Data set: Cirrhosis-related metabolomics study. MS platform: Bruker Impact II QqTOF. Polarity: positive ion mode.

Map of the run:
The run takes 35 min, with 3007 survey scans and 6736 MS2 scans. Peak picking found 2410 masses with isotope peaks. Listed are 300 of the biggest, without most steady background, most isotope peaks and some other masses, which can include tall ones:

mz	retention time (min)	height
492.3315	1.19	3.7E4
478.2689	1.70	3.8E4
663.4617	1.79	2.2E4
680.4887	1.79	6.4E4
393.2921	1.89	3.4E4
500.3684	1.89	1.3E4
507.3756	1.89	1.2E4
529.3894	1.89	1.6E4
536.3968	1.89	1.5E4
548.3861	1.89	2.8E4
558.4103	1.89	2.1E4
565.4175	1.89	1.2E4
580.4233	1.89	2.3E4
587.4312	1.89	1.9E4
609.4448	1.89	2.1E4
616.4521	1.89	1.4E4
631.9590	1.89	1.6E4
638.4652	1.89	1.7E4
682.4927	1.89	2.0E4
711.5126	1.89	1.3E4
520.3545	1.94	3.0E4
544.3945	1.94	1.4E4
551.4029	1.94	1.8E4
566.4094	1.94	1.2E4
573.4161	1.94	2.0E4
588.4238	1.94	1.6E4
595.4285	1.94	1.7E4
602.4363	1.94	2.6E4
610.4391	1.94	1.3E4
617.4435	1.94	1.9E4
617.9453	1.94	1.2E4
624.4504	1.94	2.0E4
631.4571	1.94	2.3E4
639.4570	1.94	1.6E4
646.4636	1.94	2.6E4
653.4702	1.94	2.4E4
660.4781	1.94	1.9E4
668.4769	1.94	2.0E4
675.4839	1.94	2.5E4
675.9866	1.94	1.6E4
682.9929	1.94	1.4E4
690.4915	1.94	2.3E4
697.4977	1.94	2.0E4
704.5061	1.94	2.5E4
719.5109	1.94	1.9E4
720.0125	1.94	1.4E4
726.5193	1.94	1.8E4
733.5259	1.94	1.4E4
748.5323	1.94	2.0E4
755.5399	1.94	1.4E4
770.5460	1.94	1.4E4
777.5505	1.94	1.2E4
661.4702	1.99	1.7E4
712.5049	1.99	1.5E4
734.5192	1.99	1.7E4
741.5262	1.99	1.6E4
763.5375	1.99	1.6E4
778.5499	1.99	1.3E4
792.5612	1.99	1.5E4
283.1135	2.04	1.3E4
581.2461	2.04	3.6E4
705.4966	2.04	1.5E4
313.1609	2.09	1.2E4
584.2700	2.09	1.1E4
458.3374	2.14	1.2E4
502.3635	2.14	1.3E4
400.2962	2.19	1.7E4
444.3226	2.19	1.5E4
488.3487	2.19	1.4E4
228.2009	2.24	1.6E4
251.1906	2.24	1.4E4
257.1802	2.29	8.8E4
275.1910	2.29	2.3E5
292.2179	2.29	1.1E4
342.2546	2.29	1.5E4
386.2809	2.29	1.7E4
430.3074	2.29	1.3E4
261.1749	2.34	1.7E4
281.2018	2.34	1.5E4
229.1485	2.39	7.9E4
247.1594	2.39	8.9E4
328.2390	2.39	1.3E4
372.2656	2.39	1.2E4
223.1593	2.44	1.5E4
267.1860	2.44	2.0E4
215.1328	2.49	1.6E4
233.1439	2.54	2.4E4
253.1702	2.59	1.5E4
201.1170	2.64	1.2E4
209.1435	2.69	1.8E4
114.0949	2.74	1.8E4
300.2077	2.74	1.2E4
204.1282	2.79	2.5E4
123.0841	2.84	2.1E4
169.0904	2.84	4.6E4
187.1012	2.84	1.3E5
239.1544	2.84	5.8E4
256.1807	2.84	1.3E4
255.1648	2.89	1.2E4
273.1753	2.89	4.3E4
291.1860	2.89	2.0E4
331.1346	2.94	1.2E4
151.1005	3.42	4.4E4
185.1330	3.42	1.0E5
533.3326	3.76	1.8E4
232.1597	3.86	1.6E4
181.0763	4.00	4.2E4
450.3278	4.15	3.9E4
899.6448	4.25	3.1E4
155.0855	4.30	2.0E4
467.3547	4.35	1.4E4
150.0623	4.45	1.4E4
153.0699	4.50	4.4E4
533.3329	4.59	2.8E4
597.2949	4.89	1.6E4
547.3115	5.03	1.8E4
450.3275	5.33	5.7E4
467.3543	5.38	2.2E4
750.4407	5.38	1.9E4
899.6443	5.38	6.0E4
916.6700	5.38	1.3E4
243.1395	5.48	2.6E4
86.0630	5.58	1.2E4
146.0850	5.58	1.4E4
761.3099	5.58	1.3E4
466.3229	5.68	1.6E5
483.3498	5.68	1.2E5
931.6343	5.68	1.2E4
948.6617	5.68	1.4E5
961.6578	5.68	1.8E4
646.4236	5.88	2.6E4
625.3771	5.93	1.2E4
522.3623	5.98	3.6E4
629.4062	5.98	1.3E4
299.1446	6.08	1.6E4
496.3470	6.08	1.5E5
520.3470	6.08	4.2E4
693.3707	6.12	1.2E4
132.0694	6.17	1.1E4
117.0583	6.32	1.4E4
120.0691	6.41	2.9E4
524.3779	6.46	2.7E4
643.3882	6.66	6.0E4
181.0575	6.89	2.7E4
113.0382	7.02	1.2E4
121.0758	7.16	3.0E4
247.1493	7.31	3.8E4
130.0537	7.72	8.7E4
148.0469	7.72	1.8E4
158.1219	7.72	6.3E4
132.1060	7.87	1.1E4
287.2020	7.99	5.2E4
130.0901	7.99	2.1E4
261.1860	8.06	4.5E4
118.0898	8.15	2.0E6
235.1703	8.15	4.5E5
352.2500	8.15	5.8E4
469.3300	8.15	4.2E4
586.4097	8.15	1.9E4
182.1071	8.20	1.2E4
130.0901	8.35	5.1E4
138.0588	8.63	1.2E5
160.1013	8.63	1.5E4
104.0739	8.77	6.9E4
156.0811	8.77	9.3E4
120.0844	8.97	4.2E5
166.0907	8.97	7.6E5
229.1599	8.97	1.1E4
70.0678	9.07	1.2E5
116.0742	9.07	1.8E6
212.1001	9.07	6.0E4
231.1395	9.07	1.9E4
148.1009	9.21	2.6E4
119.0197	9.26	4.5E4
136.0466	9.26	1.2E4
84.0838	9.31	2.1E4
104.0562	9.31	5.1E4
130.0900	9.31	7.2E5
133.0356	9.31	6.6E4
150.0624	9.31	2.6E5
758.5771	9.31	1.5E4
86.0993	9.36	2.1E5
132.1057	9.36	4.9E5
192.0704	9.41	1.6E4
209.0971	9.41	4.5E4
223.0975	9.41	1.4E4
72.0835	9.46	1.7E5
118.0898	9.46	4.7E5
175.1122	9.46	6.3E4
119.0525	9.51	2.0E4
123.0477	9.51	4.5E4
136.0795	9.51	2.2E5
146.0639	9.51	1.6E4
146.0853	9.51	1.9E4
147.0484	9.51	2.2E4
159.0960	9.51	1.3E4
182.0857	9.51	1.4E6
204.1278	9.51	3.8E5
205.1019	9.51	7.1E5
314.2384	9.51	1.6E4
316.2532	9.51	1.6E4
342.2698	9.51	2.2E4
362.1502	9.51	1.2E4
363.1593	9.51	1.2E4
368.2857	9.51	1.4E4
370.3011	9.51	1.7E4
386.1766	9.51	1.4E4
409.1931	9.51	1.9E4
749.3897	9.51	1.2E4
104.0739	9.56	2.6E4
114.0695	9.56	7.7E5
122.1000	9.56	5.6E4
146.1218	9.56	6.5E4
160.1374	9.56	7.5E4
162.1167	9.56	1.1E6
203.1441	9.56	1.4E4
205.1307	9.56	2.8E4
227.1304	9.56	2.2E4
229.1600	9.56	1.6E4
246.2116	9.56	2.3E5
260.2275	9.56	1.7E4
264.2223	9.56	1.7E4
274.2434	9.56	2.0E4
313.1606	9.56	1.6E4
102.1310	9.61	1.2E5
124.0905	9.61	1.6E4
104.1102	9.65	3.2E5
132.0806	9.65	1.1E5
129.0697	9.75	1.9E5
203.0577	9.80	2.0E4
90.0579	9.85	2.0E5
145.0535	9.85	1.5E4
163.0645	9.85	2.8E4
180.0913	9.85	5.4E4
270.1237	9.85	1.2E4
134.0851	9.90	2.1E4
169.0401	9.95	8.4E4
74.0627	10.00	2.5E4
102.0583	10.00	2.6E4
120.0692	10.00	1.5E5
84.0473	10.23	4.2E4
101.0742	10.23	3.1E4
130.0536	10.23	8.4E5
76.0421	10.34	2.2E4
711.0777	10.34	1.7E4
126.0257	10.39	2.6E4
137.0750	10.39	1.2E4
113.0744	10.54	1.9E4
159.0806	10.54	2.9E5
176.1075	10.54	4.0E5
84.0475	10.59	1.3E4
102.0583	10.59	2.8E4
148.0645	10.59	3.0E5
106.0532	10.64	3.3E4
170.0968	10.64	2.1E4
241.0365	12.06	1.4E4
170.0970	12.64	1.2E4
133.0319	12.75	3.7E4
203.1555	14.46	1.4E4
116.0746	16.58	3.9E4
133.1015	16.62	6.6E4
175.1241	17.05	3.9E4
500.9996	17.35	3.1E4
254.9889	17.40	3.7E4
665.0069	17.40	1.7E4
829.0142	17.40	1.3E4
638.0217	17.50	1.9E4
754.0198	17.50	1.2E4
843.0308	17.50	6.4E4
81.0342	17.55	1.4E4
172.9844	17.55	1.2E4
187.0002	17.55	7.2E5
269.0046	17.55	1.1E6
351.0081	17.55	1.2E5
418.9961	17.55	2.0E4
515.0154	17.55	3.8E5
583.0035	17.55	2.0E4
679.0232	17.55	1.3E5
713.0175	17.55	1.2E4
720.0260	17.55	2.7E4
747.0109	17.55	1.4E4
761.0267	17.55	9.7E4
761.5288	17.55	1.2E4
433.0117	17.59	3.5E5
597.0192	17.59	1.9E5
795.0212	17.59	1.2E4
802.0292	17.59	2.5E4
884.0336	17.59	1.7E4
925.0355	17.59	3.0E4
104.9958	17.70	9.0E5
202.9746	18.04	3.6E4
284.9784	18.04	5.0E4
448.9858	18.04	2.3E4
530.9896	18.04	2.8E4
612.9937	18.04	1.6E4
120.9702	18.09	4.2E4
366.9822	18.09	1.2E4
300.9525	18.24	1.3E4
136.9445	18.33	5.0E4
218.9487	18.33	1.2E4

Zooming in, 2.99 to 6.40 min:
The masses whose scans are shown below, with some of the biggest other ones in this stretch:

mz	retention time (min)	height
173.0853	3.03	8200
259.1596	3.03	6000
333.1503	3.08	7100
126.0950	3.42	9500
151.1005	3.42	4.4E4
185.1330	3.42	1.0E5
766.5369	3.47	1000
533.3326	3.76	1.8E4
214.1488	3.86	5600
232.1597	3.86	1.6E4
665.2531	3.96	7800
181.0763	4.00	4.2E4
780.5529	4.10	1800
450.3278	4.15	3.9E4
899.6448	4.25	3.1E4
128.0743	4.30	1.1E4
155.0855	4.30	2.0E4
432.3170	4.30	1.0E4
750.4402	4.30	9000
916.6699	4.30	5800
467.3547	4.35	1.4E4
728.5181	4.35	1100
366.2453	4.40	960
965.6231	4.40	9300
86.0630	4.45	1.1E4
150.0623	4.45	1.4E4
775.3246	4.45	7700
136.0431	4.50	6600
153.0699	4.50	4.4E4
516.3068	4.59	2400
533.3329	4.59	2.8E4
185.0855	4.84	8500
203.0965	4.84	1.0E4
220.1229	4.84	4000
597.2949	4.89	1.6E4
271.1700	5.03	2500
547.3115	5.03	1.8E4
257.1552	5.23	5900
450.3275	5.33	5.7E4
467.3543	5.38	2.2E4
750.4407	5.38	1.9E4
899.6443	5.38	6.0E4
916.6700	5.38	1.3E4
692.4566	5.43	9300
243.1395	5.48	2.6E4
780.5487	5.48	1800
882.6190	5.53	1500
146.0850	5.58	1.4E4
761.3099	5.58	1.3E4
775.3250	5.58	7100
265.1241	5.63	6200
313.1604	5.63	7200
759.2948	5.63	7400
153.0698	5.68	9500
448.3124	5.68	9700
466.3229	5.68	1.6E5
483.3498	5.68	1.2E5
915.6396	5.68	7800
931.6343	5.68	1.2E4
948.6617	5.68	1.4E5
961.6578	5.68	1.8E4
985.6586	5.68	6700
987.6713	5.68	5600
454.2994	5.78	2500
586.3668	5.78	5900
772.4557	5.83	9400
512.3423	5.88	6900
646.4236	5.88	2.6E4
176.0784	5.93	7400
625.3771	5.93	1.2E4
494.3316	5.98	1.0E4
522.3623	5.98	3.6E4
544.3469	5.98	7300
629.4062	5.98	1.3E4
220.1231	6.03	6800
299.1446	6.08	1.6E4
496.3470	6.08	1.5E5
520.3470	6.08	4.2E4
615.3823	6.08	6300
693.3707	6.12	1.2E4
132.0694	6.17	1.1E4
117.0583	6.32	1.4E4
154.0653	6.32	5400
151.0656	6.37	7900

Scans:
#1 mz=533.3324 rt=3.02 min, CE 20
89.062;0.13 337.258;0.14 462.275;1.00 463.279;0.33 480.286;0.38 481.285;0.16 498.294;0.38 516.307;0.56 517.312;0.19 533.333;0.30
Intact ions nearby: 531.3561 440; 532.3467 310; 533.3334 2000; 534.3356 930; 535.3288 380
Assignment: [M+NH4]+ of C26H45NO7S; probably Taurocholic acid, CC(CCC(=O)NCCS(=O)(=O)O)C1CCC2C3C(O)CC4CC(O)CCC4(C)C3CC(O)C12C or a near isomer. Estimated probability 0.70. Likely class: Steroids and steroid derivatives.
Chance of each structure for C26H45NO7S [M+NH4]+:
- Taurocholic acid, CC(CCC(=O)NCCS(=O)(=O)O)C1CCC2C3C(O)CC4CC(O)CCC4(C)C3CC(O)C12C, p=0.11
- CC(CCC(=O)NCCS(=O)(=O)O)C1CCC2C3C(O)CC4CC(O)CCC4(C)C3(O)CCC12C, p=0.03
- none of these, p=0.86
Fragment ions:
- 498.294 = C26H44NO6S+ (loss of H2O + NH3)

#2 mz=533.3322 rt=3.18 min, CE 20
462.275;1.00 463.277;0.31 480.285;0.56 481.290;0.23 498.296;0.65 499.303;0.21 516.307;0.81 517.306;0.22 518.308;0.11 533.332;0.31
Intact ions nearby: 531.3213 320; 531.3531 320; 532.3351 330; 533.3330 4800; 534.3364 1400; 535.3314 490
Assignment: [M+NH4]+ of C26H45NO7S; probably Taurocholic acid, CC(CCC(=O)NCCS(=O)(=O)O)C1CCC2C3C(O)CC4CC(O)CCC4(C)C3CC(O)C12C or a near isomer. Estimated probability 0.71.
Chance of each structure for C26H45NO7S [M+NH4]+:
- Taurocholic acid, CC(CCC(=O)NCCS(=O)(=O)O)C1CCC2C3C(O)CC4CC(O)CCC4(C)C3CC(O)C12C, p=0.11
- CC(CCC(=O)NCCS(=O)(=O)O)C1CCC2C3C(O)CC4CC(O)CCC4(C)C3(O)CCC12C, p=0.03
- none of these, p=0.86

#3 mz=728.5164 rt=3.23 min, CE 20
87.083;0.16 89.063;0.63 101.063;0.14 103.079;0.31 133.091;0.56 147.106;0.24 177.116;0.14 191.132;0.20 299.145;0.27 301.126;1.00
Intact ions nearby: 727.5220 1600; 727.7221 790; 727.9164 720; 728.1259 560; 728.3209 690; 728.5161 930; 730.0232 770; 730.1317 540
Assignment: Ion formula probably C36H74NO13+. The call may need more than this one scan. Estimated probability 0.61. The spectrum may be mixed.
Fragment ions:
- 299.145 = C22H19O+

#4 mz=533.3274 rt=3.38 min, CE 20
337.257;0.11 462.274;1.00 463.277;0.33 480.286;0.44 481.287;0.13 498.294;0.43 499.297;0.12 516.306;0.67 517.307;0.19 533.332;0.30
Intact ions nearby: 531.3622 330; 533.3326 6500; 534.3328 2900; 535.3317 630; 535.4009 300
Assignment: [M+NH4]+ of C26H45NO7S; probably Taurocholic acid, CC(CCC(=O)NCCS(=O)(=O)O)C1CCC2C3C(O)CC4CC(O)CCC4(C)C3CC(O)C12C or a near isomer. Estimated probability 0.71.
Chance of each structure for C26H45NO7S [M+NH4]+:
- Taurocholic acid, CC(CCC(=O)NCCS(=O)(=O)O)C1CCC2C3C(O)CC4CC(O)CCC4(C)C3CC(O)C12C, p=0.11
- CC(CCC(=O)NCCS(=O)(=O)O)C1CCC2C3C(O)CC4CC(O)CCC4(C)C3(O)CCC12C, p=0.03
- none of these, p=0.86
Fragment ions:
- 498.294 = C26H44NO6S+ (loss of H2O + NH3)

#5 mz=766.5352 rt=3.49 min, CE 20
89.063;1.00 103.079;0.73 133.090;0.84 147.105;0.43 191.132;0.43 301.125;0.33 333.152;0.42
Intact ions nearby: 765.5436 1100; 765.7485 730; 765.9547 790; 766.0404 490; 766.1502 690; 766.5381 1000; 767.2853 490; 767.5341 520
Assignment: Ion formula probably C39H76NO13+. Estimated probability 0.54. The spectrum may be mixed.
Fragment ions:
- 301.125 = C21H17O2+

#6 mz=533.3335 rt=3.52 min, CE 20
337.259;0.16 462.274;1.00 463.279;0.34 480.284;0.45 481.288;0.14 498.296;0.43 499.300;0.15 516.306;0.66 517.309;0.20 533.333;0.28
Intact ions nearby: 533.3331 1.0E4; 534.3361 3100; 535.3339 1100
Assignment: [M+NH4]+ of C26H45NO7S; probably Taurocholic acid, CC(CCC(=O)NCCS(=O)(=O)O)C1CCC2C3C(O)CC4CC(O)CCC4(C)C3CC(O)C12C or a near isomer. Estimated probability 0.70. Likely class: Steroids and steroid derivatives.
Chance of each structure for C26H45NO7S [M+NH4]+:
- Taurocholic acid, CC(CCC(=O)NCCS(=O)(=O)O)C1CCC2C3C(O)CC4CC(O)CCC4(C)C3CC(O)C12C, p=0.11
- CC(CCC(=O)NCCS(=O)(=O)O)C1CCC2C3C(O)CC4CC(O)CCC4(C)C3(O)CCC12C, p=0.03
- none of these, p=0.86

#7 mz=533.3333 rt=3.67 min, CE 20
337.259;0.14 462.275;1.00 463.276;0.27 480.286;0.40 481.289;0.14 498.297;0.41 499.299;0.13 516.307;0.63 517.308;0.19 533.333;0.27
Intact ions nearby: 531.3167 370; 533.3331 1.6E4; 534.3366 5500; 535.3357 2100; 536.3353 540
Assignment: [M+NH4]+ of C26H45NO7S; probably Taurocholic acid, CC(CCC(=O)NCCS(=O)(=O)O)C1CCC2C3C(O)CC4CC(O)CCC4(C)C3CC(O)C12C or a near isomer. Estimated probability 0.70. Likely class: Steroids and steroid derivatives.
Chance of each structure for C26H45NO7S [M+NH4]+:
- Taurocholic acid, CC(CCC(=O)NCCS(=O)(=O)O)C1CCC2C3C(O)CC4CC(O)CCC4(C)C3CC(O)C12C, p=0.11
- CC(CCC(=O)NCCS(=O)(=O)O)C1CCC2C3C(O)CC4CC(O)CCC4(C)C3(O)CCC12C, p=0.03
- none of these, p=0.86

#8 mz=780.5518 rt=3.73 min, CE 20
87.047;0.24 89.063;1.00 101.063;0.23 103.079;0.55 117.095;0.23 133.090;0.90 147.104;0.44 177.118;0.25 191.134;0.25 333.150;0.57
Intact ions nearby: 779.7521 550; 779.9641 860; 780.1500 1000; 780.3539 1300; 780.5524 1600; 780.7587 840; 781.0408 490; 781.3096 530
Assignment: Composition C42H80NNaO8P+; not identified further. Another ion of the same compound would help confirm this. Much of the strong signal is not assigned to this ion. The spectrum may be mixed.

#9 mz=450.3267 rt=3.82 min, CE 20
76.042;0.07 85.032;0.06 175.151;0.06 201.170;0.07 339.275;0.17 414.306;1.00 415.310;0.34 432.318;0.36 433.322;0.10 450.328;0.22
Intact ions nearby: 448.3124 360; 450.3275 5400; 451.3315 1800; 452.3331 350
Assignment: Composition C26H44NO5+; not identified further.

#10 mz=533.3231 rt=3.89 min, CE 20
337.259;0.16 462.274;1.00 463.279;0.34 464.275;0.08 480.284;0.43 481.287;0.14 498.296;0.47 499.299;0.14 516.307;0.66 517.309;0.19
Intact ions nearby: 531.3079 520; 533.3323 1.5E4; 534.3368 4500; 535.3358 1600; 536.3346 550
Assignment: Ion formula probably C26H49N2O7S+. A better scan would help confirm this. Estimated probability 0.66.
Chance of each structure for C26H45NO7S [M+NH4]+:
- Taurocholic acid, CC(CCC(=O)NCCS(=O)(=O)O)C1CCC2C3C(O)CC4CC(O)CCC4(C)C3CC(O)C12C, p=0.11
- CC(CCC(=O)NCCS(=O)(=O)O)C1CCC2C3C(O)CC4CC(O)CCC4(C)C3(O)CCC12C, p=0.06
- CC(CCC(=O)NCCS(=O)(=O)O)C1CCC2C3CC(O)C4CC(O)CCC4(C)C3CC(O)C12C, p=0.03
- none of these, p=0.80

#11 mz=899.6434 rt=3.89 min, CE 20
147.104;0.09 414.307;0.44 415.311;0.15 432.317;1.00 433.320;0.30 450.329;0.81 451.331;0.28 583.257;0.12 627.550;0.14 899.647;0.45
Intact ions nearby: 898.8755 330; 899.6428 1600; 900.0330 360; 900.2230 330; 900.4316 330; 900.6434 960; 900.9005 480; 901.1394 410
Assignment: Composition C52H87N2O10+; not identified further. A better scan would help confirm this. Estimated probability 0.96.

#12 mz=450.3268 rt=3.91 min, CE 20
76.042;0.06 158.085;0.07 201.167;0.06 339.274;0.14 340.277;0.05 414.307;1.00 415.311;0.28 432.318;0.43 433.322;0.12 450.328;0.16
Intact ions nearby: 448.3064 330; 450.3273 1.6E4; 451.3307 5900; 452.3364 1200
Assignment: Composition C26H44NO5+; not identified further. A better scan would help confirm this.

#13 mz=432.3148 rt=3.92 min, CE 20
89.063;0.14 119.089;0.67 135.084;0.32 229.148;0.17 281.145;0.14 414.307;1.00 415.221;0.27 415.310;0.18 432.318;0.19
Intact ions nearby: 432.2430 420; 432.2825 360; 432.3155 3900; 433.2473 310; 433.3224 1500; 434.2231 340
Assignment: Composition C26H42NO4+; not identified further. A better scan would help confirm this.

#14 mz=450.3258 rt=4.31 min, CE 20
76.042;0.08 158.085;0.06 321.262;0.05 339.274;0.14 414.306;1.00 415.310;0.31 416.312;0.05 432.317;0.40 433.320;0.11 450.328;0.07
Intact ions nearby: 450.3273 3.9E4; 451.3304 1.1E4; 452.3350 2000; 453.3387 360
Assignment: Composition C26H44NO5+; not identified further.

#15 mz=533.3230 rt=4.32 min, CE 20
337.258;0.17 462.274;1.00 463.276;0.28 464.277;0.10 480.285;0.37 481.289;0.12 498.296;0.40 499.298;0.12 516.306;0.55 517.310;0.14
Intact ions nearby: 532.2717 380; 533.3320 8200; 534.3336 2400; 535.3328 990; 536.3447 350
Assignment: Composition C26H49N2O7S+; not identified further. A better scan would help confirm this.

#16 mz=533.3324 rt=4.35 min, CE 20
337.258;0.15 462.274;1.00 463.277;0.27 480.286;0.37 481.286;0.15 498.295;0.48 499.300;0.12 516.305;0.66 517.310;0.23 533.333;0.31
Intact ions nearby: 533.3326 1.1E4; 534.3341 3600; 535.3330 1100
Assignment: [M+NH4]+ of C26H45NO7S; probably Taurocholic acid, CC(CCC(=O)NCCS(=O)(=O)O)C1CCC2C3C(O)CC4CC(O)CCC4(C)C3CC(O)C12C or a near isomer. Estimated probability 0.70.
Chance of each structure for C26H45NO7S [M+NH4]+:
- Taurocholic acid, CC(CCC(=O)NCCS(=O)(=O)O)C1CCC2C3C(O)CC4CC(O)CCC4(C)C3CC(O)C12C, p=0.11
- CC(CCC(=O)NCCS(=O)(=O)O)C1CCC2C3C(O)CC4CC(O)CCC4(C)C3(O)CCC12C, p=0.03
- none of these, p=0.86
Fragment ions:
- 516.305 = C26H46NO7S+ (loss of NH3)
- 498.295 = C26H44NO6S+ (loss of H2O + NH3)

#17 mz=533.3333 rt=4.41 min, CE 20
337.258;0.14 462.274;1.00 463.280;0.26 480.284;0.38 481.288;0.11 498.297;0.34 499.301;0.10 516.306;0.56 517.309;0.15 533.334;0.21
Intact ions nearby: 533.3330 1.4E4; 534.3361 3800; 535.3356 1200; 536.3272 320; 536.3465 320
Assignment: [M+NH4]+ of C26H45NO7S; probably Taurocholic acid, CC(CCC(=O)NCCS(=O)(=O)O)C1CCC2C3C(O)CC4CC(O)CCC4(C)C3CC(O)C12C or a near isomer. Estimated probability 0.71. Likely class: Steroids and steroid derivatives.
Chance of each structure for C26H45NO7S [M+NH4]+:
- Taurocholic acid, CC(CCC(=O)NCCS(=O)(=O)O)C1CCC2C3C(O)CC4CC(O)CCC4(C)C3CC(O)C12C, p=0.11
- CC(CCC(=O)NCCS(=O)(=O)O)C1CCC2C3C(O)CC4CC(O)CCC4(C)C3(O)CCC12C, p=0.03
- none of these, p=0.86

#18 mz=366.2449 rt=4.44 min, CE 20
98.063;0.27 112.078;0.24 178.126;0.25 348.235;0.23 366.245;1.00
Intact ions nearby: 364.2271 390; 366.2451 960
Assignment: Ion formula probably C24H32NO2+.

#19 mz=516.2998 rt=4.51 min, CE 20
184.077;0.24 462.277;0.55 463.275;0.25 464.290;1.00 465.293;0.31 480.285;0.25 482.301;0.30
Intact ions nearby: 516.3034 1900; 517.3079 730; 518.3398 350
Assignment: Elutes with scan 16, and the two masses fit one molecule, C26H45NO7S, as [M+NH4]+ there and [M+H]+ here. So this ion is probably C26H46NO7S+.

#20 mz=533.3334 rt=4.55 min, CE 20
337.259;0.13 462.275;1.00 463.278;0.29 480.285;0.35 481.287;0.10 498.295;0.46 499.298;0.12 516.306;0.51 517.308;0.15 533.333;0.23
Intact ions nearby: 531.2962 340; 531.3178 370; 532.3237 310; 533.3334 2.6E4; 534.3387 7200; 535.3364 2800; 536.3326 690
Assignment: [M+NH4]+ of C26H45NO7S; probably Taurocholic acid, CC(CCC(=O)NCCS(=O)(=O)O)C1CCC2C3C(O)CC4CC(O)CCC4(C)C3CC(O)C12C or a near isomer. Estimated probability 0.71.
Chance of each structure for C26H45NO7S [M+NH4]+:
- Taurocholic acid, CC(CCC(=O)NCCS(=O)(=O)O)C1CCC2C3C(O)CC4CC(O)CCC4(C)C3CC(O)C12C, p=0.11
- CC(CCC(=O)NCCS(=O)(=O)O)C1CCC2C3C(O)CC4CC(O)CCC4(C)C3(O)CCC12C, p=0.03
- none of these, p=0.86
Fragment ions:
- 498.295 = C26H44NO6S+ (loss of H2O + NH3)

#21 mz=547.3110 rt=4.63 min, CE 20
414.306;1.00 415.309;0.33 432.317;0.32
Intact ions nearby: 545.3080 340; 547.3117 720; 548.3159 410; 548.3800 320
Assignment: Likely formula C26H43NO8S ([M+NH4]+, ion C26H47N2O8S+). Estimated probability 0.74. Likely class: Steroids and steroid derivatives. A better scan would help confirm this.
Chance of each structure for C26H43NO8S [M+NH4]+:
- CC(CCC(=O)NCC(=O)O)C1CCC2C3C(O)CC4CC(OS(=O)(=O)O)CCC4(C)C3CCC12C, p=0.05
- glycochenodeoxycholic acid 7-sulfate, CC(CCC(=O)NCC(=O)O)C1CCC2C3C(OS(=O)(=O)O)CC4CC(O)CCC4(C)C3CCC12C, p=0.03
- glycodeoxycholic acid 3-sulfate, CC(CCC(=O)NCC(=O)O)C1CCC2C3CCC4CC(OS(=O)(=O)O)CCC4(C)C3CC(O)C12C, p=0.03
- none of these, p=0.89
Fragment ions:
- 432.317 = C23H46NO4S+
- 414.306 = C23H44NO3S+

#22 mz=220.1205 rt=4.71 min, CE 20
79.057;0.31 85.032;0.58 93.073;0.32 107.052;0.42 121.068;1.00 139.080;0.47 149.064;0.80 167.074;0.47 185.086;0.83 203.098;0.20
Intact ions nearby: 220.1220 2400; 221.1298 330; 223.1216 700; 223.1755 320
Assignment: Ion formula probably C9H18NO5+. Another ion of the same compound would help confirm this. Much of the strong signal is not assigned to this ion.

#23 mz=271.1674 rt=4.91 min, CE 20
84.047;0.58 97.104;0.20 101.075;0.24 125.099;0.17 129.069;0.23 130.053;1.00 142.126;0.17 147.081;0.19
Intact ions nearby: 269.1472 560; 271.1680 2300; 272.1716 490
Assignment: Likely formula C13H22N2O4 ([M+H]+, ion C13H23N2O4+). Estimated probability 0.81. Likely class: Carboxylic acids and derivatives. A better scan would help confirm this.
Fragment ions:
- 147.081 = C10H11O+
- 129.069 = C10H9+

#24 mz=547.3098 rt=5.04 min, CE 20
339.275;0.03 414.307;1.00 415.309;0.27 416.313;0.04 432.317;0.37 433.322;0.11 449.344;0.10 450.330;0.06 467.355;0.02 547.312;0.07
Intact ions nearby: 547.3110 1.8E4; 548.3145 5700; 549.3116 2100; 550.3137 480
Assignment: Likely formula C26H43NO8S ([M+NH4]+, ion C26H47N2O8S+). A better scan would help confirm this. Estimated probability 0.74.
Chance of each structure for C26H43NO8S [M+NH4]+:
- CC(CCC(=O)NCC(=O)O)C1CCC2C3C(O)CC4CC(OS(=O)(=O)O)CCC4(C)C3CCC12C, p=0.05
- glycochenodeoxycholic acid 7-sulfate, CC(CCC(=O)NCC(=O)O)C1CCC2C3C(OS(=O)(=O)O)CC4CC(O)CCC4(C)C3CCC12C, p=0.03
- glycodeoxycholic acid 3-sulfate, CC(CCC(=O)NCC(=O)O)C1CCC2C3CCC4CC(OS(=O)(=O)O)CCC4(C)C3CC(O)C12C, p=0.03
- none of these, p=0.89
Fragment ions:
- 432.317 = C23H46NO4S+
- 414.307 = C23H44NO3S+

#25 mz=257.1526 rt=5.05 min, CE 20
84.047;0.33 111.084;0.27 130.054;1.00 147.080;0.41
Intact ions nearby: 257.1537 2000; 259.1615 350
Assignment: Likely formula C12H20N2O4 ([M+H]+, ion C12H21N2O4+). Estimated probability 0.87. Likely class: Carboxylic acids and derivatives. A better scan would help confirm this.
Fragment ions:
- 147.080 = C10H11O+

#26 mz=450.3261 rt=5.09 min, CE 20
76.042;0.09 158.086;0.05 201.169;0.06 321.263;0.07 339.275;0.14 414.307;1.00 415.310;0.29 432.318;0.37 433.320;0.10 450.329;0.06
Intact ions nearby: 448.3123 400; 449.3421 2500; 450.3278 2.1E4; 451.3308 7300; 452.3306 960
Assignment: Ion formula probably C26H44NO5+. The call may need more than this one scan.

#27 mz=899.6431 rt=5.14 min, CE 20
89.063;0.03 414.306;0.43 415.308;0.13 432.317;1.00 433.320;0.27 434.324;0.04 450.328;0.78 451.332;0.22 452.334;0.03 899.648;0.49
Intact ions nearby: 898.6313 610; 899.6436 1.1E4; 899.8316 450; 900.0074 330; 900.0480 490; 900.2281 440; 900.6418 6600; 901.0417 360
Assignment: Comes out with scan 26, and together they fit one molecule, C26H43NO5, as [M+H]+ there and [2M+H]+ here. So this ion is probably C52H87N2O10+.

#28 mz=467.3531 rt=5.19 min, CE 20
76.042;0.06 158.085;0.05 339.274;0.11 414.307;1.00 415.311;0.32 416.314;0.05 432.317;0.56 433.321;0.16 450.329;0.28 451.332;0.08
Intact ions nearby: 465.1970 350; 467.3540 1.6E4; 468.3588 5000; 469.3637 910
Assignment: Elutes with scan 26, and the two masses fit one molecule, C26H43NO5, as [M+H]+ there and [M+NH4]+ here. That would make the ion C26H47N2O5+.

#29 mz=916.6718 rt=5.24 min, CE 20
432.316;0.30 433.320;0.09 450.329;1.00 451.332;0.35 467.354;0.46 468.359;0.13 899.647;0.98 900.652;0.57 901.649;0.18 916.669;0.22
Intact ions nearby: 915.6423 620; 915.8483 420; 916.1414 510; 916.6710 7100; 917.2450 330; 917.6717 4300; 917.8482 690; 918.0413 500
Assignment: Comes out with scan 26, and together they fit one molecule, C26H43NO5, as [M+H]+ there and [2M+NH4]+ here. The ion is then C52H90N3O10+.

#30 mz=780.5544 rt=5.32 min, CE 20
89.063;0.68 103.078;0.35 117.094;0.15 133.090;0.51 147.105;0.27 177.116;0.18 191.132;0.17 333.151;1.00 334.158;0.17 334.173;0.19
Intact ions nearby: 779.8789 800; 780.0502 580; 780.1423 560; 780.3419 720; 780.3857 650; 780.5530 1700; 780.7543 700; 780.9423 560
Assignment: Composition C42H80NNaO8P+; not identified further. Another ion of the same compound would help confirm this. The spectrum may be mixed.

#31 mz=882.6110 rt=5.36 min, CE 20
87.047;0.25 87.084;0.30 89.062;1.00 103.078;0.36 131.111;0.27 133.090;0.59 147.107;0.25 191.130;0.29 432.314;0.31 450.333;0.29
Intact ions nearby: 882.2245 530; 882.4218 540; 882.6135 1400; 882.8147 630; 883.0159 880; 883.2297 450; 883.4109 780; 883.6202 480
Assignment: Ion formula probably C52H84NO10+. Another ion of the same compound would help confirm this. Much of the strong signal is not assigned to this ion. The spectrum may be mixed.

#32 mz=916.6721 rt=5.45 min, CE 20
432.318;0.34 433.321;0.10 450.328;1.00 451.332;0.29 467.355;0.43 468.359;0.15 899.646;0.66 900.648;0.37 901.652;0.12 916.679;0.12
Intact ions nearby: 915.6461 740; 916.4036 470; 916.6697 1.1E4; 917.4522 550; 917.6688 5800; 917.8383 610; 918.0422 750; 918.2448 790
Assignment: This mass peaks at the same time as that of scan 26, and together they fit one molecule, C26H43NO5, as [M+H]+ there and [2M+NH4]+ here. So this ion is probably C52H90N3O10+.
Fragment ions:
- 899.646 = C52H87N2O10+ (loss of NH3)

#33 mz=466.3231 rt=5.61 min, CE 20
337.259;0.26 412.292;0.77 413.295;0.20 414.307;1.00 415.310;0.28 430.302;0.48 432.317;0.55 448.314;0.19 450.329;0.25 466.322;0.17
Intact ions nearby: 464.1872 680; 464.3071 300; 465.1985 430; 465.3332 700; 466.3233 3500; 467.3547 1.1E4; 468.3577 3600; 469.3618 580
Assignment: Ion formula probably C26H44NO6+.

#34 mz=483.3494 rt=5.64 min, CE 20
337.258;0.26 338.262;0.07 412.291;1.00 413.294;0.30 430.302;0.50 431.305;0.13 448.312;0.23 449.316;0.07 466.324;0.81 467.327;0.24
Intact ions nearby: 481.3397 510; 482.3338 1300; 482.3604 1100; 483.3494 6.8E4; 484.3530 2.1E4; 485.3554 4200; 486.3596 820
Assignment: Appears at about the same time as scan 33, and the two masses fit one molecule, C26H43NO6, as [M+H]+ there and [M+NH4]+ here. glycocholic acid, CC(CCC(=O)NCC(=O)O)C1CCC2C3C(O)CC4CC(O)CCC4(C)C3CC(O)C12C or a close isomer (C26H43NO6, [M+NH4]+). Estimated probability 0.99. Likely class: Steroids and steroid derivatives.
Chance of each structure for C26H43NO6 [M+NH4]+:
- glycocholic acid, CC(CCC(=O)NCC(=O)O)C1CCC2C3C(O)CC4CC(O)CCC4(C)C3CC(O)C12C, p=0.30
- CC(CCC(=O)NCC(=O)O)C1CCC2C3(O)CCC4CC(O)CCC4(C)C3CC(O)C12C, p=0.15
- glycohyocholic acid, CC(CCC(=O)NCC(=O)O)C1CCC2C3C(O)C(O)C4CC(O)CCC4(C)C3CCC12C, p=0.13
- CC(CCC(=O)NCC(=O)O)C1CCC2C3CC(O)C4CC(O)CCC4(C)C3CC(O)C12C, p=0.12
- none of these, p=0.30
Fragment ions:
- 337.258 = C17H37O6+

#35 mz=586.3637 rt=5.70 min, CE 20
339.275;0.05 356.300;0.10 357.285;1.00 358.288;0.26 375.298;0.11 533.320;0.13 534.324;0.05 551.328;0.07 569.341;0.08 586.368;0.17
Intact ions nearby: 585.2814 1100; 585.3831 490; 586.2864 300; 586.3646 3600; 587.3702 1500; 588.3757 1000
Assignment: Ion formula probably C30H52NO10+. The call may need more than this one scan. Estimated probability 0.56.
Fragment ions:
- 551.328 = C30H47O9+ (loss of H2O + NH3)

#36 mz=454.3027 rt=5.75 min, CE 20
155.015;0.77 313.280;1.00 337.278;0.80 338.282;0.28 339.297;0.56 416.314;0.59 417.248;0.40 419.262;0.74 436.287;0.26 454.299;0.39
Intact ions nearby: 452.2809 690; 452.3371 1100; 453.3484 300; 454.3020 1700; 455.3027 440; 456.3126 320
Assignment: Ion formula probably C21H44NO9+. The call may need more than this one scan.

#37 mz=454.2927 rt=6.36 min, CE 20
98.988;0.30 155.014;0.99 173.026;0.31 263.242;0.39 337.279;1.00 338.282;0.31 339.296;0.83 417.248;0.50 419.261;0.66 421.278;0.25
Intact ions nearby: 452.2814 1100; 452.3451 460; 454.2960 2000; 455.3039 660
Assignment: Composition C21H45NO7P+; not identified further.

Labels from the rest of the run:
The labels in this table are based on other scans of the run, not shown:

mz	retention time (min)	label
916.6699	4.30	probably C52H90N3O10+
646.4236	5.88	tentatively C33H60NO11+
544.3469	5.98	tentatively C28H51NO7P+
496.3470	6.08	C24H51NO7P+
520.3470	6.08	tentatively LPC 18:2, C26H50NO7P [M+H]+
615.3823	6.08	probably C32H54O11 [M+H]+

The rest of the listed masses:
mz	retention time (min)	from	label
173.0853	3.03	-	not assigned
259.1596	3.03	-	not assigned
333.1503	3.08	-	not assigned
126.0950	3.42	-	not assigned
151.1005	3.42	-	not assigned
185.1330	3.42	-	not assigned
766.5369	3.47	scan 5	tentatively C39H76NO13+ (the spectrum may be mixed)
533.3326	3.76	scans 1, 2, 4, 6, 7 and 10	likely Taurocholic acid or an isomer, C26H45NO7S [M+NH4]+
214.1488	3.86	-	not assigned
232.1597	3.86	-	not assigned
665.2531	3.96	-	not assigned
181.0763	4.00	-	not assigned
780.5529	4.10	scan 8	probably C42H80NNaO8P+ (the spectrum may be mixed)
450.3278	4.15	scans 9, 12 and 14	probably C26H44NO5+
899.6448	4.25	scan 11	probably C52H87N2O10+
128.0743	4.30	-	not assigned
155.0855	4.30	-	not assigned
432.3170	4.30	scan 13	probably C26H42NO4+
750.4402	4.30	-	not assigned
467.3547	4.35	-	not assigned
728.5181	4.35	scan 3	tentatively C36H74NO13+ (the spectrum may be mixed)
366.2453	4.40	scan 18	tentatively C24H32NO2+
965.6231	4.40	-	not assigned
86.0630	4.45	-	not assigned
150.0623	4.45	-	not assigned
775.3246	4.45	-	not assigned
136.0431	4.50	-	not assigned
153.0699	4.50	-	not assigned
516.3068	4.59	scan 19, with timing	probably [M+H]+ of the molecule that gives 533.3329 (likely Taurocholic acid or an isomer)
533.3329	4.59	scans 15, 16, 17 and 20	likely Taurocholic acid or an isomer, C26H45NO7S [M+NH4]+
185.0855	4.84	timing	probably [M+H-H2O]+ of the molecule that gives 220.1229 (tentatively C9H14O5)
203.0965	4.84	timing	probably [M+H]+ of the molecule that gives 220.1229 (tentatively C9H14O5)
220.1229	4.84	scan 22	tentatively C9H18NO5+ (the spectrum may be mixed), which with 203.0965 and 185.0855 fits [M+NH4]+ of C9H14O5
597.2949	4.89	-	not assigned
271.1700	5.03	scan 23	probably C13H22N2O4 [M+H]+
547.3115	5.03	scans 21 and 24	probably C26H43NO8S [M+NH4]+
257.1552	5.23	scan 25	probably C12H20N2O4 [M+H]+
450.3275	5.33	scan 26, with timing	C26H44NO5+, probably an in-source fragment of the molecule that gives 899.6443 (C52H87N2O10+)
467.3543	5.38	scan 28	probably C26H47N2O5+, which with 899.6443 and 916.6700 fits [M+NH4]+ of C26H43NO5
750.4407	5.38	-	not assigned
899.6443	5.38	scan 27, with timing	probably [2M+H]+ of the molecule that gives 467.3543 (C26H43NO5)
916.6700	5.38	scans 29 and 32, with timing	probably [2M+NH4]+ of the molecule that gives 467.3543 (C26H43NO5)
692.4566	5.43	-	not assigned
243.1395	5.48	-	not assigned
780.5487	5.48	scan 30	probably C42H80NNaO8P+ (the spectrum may be mixed)
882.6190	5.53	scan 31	tentatively C52H84NO10+ (the spectrum may be mixed)
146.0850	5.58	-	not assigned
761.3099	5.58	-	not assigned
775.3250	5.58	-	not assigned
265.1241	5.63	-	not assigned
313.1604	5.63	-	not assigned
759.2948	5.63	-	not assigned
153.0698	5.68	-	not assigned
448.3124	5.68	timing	probably [M+H-H2O]+ of the molecule that gives 483.3498 (glycocholic acid or an isomer)
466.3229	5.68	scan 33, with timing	probably [M+H]+ of the molecule that gives 483.3498 (glycocholic acid or an isomer)
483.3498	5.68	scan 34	glycocholic acid or an isomer, C26H43NO6 [M+NH4]+
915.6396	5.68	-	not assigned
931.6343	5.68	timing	probably [2M+H]+ of the molecule that gives 483.3498 (glycocholic acid or an isomer)
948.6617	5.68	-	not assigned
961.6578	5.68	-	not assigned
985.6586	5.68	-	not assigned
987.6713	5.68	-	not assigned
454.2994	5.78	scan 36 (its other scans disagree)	tentatively C21H44NO9+
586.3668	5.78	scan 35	tentatively C30H52NO10+
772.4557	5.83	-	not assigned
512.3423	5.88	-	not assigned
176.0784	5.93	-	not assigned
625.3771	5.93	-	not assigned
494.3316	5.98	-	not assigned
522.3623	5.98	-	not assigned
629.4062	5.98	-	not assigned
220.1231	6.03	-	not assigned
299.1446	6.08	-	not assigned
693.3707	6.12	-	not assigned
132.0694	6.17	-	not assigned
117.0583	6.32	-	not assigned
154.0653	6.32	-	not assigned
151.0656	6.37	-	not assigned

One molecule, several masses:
- At 4.59 min, 2 masses probably come from one molecule, likely Taurocholic acid or an isomer (C26H45NO7S): 533.3329 [M+NH4]+ and 516.3068 [M+H]+.
- At 4.84 min, 3 masses probably come from one molecule, C9H14O5: 220.1229 [M+NH4]+, 203.0965 [M+H]+ and 185.0855 [M+H-H2O]+.
- At 5.38 min, 3 masses probably come from one molecule, C26H43NO5: 467.3543 [M+NH4]+, 899.6443 [2M+H]+ and 916.6700 [2M+NH4]+.
- At 5.68 min, 4 masses probably come from one molecule, glycocholic acid or an isomer (C26H43NO6): 483.3498 [M+NH4]+, 466.3229 [M+H]+, 448.3124 [M+H-H2O]+ and 931.6343 [2M+H]+.